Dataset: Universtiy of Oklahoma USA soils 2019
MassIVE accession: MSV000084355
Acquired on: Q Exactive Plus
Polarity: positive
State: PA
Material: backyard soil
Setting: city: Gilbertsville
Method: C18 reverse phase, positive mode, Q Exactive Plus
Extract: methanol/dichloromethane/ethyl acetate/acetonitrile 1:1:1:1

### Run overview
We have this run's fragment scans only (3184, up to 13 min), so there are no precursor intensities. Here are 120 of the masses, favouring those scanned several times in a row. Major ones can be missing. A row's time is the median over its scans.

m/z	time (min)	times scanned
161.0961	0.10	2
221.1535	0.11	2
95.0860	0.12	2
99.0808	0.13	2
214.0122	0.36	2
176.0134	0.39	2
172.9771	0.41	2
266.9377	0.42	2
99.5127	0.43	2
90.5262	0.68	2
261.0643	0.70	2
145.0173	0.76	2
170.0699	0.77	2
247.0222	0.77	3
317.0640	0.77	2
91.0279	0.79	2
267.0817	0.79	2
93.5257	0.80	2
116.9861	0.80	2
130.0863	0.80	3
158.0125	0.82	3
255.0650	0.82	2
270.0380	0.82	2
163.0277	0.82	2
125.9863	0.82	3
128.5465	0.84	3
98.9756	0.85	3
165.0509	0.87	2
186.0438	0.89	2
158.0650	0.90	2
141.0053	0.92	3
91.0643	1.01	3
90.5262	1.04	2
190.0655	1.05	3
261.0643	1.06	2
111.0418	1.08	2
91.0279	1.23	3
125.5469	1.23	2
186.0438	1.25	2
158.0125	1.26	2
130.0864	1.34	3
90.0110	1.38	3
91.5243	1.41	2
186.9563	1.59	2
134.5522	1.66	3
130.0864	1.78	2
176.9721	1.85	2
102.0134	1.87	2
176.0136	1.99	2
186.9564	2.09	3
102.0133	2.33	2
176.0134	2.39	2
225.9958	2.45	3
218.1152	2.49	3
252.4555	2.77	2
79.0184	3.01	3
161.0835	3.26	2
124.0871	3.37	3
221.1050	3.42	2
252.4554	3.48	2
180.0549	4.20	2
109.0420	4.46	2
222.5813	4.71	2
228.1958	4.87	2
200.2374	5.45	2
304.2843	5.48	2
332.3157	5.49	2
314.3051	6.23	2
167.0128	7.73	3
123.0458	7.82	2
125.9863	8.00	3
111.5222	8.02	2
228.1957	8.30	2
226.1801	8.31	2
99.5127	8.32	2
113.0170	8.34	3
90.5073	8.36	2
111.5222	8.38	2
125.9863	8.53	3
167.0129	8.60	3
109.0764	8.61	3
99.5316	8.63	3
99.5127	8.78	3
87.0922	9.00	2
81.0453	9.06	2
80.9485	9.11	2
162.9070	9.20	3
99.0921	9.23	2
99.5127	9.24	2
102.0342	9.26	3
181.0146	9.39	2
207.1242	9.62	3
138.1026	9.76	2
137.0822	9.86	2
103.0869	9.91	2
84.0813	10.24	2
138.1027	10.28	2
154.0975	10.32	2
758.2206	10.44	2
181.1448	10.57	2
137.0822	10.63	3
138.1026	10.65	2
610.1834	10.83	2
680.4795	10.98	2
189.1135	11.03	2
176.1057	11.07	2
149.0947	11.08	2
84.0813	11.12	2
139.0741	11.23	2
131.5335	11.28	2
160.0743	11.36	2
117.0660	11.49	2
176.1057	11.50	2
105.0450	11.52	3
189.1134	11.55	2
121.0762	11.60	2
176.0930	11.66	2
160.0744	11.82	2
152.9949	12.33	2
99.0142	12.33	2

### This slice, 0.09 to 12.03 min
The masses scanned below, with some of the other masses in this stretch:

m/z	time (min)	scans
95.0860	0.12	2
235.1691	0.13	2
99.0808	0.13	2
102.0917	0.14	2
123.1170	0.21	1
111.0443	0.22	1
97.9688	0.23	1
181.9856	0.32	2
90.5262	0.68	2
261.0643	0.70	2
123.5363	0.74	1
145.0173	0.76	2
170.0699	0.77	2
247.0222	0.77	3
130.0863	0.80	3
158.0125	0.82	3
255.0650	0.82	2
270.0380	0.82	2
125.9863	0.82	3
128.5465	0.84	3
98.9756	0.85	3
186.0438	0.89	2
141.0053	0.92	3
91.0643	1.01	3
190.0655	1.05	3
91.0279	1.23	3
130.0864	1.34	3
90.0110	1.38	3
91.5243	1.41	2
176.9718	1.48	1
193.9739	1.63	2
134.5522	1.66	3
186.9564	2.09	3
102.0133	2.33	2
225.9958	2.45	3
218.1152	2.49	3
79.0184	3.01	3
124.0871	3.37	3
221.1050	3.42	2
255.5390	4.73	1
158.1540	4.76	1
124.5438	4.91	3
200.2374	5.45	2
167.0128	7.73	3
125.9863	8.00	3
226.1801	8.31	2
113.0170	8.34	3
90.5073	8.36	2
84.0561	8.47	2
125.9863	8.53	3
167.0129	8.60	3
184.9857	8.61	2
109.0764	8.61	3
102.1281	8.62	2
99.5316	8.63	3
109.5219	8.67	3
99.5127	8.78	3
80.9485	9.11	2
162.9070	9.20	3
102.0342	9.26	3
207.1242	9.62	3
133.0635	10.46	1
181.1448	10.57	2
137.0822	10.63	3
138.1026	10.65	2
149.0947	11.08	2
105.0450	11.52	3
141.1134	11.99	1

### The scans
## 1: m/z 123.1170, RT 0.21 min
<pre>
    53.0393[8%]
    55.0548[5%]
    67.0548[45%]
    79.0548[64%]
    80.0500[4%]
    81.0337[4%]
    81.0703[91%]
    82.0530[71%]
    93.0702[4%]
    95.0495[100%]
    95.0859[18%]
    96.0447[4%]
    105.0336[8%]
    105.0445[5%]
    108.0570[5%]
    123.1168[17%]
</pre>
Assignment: Ion formula C9H15+; adduct and structure open. Estimated probability 0.98.
Peaks: m/z 123.1168 precursor; m/z 95.0859 C7H11+; m/z 93.0702 C7H9+; m/z 81.0703 C6H9+; m/z 79.0548 C6H7+; m/z 67.0548 C5H7+; m/z 55.0548 C4H7+; m/z 53.0393 C4H5+

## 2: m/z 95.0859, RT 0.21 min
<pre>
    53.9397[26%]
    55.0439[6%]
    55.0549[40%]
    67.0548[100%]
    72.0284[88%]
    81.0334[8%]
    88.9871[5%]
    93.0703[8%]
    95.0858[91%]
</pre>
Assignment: Tentative composition C7H11+. Estimated probability 0.90.
Peaks: m/z 95.0858 precursor; m/z 67.0548 C5H7+; m/z 55.0549 C4H7+

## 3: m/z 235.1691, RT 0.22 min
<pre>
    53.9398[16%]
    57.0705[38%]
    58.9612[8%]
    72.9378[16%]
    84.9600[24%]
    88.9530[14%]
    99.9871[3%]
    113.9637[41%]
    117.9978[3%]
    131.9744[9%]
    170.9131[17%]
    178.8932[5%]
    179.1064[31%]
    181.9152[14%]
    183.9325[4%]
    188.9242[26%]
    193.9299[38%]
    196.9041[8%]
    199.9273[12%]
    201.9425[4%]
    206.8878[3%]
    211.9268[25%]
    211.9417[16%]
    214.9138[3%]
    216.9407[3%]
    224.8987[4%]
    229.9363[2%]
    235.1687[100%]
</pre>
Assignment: Tentative composition C15H23O2+. This scan alone may not settle the call.

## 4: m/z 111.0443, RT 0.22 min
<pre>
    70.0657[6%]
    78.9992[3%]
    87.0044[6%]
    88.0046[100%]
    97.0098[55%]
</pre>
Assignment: Tentative composition C6H7O2+. This scan alone may not settle the call. Much of the strong signal is not assigned to this ion.

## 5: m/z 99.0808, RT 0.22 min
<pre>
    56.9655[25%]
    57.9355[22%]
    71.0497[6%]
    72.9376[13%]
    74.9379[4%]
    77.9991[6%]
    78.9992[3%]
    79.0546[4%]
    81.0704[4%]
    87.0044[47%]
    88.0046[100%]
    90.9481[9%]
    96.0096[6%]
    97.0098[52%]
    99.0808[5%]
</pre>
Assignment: Ion formula C6H11O+; adduct and structure open. This scan alone may not settle the call. Much of the strong signal is not assigned to this ion.

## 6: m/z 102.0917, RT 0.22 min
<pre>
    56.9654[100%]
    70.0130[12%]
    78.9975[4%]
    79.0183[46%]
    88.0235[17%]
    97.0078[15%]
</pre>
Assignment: Tentative composition C5H12NO+. This ion alone may not settle the call. Much of the strong signal is not assigned to this ion.

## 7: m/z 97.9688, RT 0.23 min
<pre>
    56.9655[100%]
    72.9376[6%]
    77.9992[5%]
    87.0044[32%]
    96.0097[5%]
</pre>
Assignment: Reads as inorganic or metal-containing ion. Estimated probability 0.80.

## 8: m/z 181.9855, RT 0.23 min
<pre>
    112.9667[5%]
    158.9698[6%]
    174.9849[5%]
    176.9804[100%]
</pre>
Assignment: Reads as inorganic or metal-containing ion. Estimated probability 0.80.

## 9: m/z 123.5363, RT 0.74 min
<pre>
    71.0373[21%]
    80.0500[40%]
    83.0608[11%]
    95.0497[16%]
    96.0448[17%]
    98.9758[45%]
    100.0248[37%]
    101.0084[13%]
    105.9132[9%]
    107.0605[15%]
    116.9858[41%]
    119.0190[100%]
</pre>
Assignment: No confident formula. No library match.

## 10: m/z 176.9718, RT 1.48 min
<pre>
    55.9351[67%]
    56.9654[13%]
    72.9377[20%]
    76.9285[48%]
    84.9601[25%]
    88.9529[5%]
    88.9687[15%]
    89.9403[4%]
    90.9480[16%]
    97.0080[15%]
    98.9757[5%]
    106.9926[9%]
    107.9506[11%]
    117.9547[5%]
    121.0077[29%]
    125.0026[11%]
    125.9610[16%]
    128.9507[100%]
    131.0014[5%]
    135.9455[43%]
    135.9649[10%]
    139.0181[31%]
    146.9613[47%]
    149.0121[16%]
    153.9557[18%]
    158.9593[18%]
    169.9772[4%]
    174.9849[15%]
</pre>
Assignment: Reads as inorganic or metal-containing ion. Estimated probability 0.80.

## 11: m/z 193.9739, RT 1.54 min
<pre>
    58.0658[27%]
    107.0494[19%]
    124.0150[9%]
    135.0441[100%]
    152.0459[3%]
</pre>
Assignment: No confident formula. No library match.

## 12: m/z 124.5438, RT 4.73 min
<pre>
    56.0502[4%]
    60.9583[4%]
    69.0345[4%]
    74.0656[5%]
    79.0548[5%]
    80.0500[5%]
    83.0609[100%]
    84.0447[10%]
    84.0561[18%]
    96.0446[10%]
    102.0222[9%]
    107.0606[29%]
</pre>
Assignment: No confident formula. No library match.

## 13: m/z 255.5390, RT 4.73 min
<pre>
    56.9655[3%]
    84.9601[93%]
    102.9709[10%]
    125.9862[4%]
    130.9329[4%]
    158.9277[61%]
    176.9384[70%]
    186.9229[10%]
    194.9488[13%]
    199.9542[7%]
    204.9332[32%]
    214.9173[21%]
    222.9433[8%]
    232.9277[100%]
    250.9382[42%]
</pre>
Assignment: Reads as inorganic or metal-containing ion. Estimated probability 0.80.

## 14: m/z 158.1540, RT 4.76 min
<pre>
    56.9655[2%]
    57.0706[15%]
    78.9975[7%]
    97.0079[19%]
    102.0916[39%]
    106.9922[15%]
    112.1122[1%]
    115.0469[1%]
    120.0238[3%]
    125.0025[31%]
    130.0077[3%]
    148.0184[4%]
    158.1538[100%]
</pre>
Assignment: C9H20NO+; most likely C9H19NO as [M+H]+. No structure assigned.

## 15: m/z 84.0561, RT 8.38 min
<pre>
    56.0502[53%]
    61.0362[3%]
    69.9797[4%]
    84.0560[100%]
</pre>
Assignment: Tentative composition C3H6N3+. This scan alone may not settle the call.

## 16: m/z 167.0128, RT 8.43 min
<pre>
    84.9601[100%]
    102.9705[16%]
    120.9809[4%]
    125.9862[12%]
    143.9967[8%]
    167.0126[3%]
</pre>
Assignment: Probably not a sample metabolite as such: calcium adduct ion, CaC5H7N2O2+. Estimated probability 0.89.

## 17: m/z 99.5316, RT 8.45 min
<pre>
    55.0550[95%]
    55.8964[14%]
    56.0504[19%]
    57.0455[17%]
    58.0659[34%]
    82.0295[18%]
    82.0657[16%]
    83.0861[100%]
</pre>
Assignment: No confident formula. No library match.

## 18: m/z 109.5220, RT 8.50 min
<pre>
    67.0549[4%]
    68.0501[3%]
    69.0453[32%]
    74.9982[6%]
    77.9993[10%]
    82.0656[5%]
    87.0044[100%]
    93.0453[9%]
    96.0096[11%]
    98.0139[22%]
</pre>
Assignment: No confident formula. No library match.

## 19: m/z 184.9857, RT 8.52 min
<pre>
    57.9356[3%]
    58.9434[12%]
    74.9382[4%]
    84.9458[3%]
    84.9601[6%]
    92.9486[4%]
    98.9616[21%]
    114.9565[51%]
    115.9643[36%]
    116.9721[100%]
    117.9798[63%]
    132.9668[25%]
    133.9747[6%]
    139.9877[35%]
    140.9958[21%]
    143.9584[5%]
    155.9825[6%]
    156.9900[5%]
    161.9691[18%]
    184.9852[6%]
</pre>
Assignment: Reads as inorganic or metal-containing ion. Estimated probability 0.80.

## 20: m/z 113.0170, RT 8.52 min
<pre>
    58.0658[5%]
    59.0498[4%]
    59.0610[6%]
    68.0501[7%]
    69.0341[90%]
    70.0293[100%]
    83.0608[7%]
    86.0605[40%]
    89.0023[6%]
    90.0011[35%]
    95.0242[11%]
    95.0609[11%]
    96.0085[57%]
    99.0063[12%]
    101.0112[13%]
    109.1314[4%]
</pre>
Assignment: No confident formula. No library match.

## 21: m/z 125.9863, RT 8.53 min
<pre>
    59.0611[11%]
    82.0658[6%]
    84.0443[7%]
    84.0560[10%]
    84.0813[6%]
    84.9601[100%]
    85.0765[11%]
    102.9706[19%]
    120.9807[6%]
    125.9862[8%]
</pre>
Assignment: Probably not a sample metabolite as such: calcium adduct ion, CaC3H4NO2+. This scan alone may not settle the call. Estimated probability 0.84.

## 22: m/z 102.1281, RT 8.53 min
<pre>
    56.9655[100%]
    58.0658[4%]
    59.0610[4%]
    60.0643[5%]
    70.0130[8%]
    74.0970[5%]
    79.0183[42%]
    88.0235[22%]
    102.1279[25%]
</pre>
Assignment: Ion formula C6H16N+; adduct and structure open. This scan alone may not settle the call. Much of the strong signal is not assigned to this ion.

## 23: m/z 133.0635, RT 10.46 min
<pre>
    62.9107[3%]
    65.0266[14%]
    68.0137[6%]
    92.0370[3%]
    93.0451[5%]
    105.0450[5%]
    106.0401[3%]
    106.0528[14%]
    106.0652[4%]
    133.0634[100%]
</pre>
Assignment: Mass differences fit HCN to 106.0528. By mass alone: 106.0401 C5H4N3+, 105.0450 C6H5N2+, 93.0451 C5H5N2+. No confident formula. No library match.

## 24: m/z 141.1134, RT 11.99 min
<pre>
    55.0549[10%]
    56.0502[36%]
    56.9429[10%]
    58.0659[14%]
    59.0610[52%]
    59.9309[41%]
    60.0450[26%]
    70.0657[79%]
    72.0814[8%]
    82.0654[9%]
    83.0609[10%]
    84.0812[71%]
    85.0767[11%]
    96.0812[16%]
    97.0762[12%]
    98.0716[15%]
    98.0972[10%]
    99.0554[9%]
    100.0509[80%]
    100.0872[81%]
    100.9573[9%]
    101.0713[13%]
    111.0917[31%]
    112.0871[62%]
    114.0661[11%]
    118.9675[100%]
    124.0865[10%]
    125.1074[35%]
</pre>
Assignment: Ion formula C6H13N4+; adduct and structure open. Estimated probability 0.99.
Peaks: m/z 124.0865 C6H10N3+; m/z 112.0871 C5H10N3+; m/z 100.0872 C4H10N3+; m/z 98.0716 C4H8N3+; m/z 97.0762 C5H9N2+; m/z 85.0767 C4H9N2+; m/z 84.0812 C5H10N+; m/z 83.0609 C4H7N2+; m/z 82.0654 C5H8N+; m/z 72.0814 C4H10N+; m/z 70.0657 C4H8N+; m/z 59.0610 C2H7N2+; m/z 58.0659 C3H8N+; m/z 56.0502 C3H6N+; m/z 55.0549 C4H7+

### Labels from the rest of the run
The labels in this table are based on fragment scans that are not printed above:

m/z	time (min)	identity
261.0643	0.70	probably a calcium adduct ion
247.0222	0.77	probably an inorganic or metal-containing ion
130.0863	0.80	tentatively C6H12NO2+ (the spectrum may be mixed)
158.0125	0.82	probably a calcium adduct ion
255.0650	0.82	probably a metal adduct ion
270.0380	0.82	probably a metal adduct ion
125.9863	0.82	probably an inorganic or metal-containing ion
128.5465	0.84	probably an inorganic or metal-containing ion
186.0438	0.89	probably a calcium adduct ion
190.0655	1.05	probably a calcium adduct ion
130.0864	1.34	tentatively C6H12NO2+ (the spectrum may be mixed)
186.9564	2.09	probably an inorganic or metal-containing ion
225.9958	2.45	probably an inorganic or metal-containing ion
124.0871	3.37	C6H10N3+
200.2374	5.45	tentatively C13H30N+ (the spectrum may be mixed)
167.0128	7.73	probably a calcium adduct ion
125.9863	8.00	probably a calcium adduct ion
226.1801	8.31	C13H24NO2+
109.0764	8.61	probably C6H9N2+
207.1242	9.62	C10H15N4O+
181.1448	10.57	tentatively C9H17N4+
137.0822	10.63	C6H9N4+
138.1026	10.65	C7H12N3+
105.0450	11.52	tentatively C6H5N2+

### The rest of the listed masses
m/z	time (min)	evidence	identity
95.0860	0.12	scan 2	tentatively C7H11+
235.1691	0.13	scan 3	tentatively C15H23O2+
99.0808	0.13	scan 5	probably C6H11O+ (the spectrum may be mixed)
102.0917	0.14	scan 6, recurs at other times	tentatively C5H12NO+ (the spectrum may be mixed) (perhaps background, or a peak's tail)
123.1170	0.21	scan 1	C9H15+
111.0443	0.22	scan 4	tentatively C6H7O2+ (the spectrum may be mixed)
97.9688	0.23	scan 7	probably an inorganic or metal-containing ion
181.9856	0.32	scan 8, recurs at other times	probably an inorganic or metal-containing ion (perhaps background, or a peak's tail)
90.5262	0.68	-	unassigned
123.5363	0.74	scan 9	unassigned
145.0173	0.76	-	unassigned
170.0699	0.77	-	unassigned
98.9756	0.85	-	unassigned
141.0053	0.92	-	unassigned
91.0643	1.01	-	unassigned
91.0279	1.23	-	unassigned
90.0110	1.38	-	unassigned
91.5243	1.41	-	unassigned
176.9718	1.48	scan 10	probably an inorganic or metal-containing ion
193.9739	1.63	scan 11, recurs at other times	unassigned (perhaps background, or a peak's tail)
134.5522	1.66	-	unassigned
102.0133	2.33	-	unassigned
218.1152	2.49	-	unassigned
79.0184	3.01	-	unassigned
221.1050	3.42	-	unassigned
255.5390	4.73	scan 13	probably an inorganic or metal-containing ion
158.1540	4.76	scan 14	probably C9H19NO [M+H]+
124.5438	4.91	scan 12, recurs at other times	unassigned (perhaps background, or a peak's tail)
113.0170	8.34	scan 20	unassigned
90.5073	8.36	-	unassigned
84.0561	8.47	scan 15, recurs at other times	tentatively C3H6N3+ (perhaps background, or a peak's tail)
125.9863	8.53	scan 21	probably a calcium adduct ion
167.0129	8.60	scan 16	probably a calcium adduct ion
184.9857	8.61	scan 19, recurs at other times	probably an inorganic or metal-containing ion (perhaps background, or a peak's tail)
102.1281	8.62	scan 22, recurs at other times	probably C6H16N+ (the spectrum may be mixed) (perhaps background, or a peak's tail)
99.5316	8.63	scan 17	unassigned
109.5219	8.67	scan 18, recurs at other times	unassigned (perhaps background, or a peak's tail)
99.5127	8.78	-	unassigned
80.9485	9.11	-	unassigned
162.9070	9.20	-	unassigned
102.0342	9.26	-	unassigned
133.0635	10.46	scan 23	unassigned
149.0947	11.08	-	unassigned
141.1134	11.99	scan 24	C6H13N4+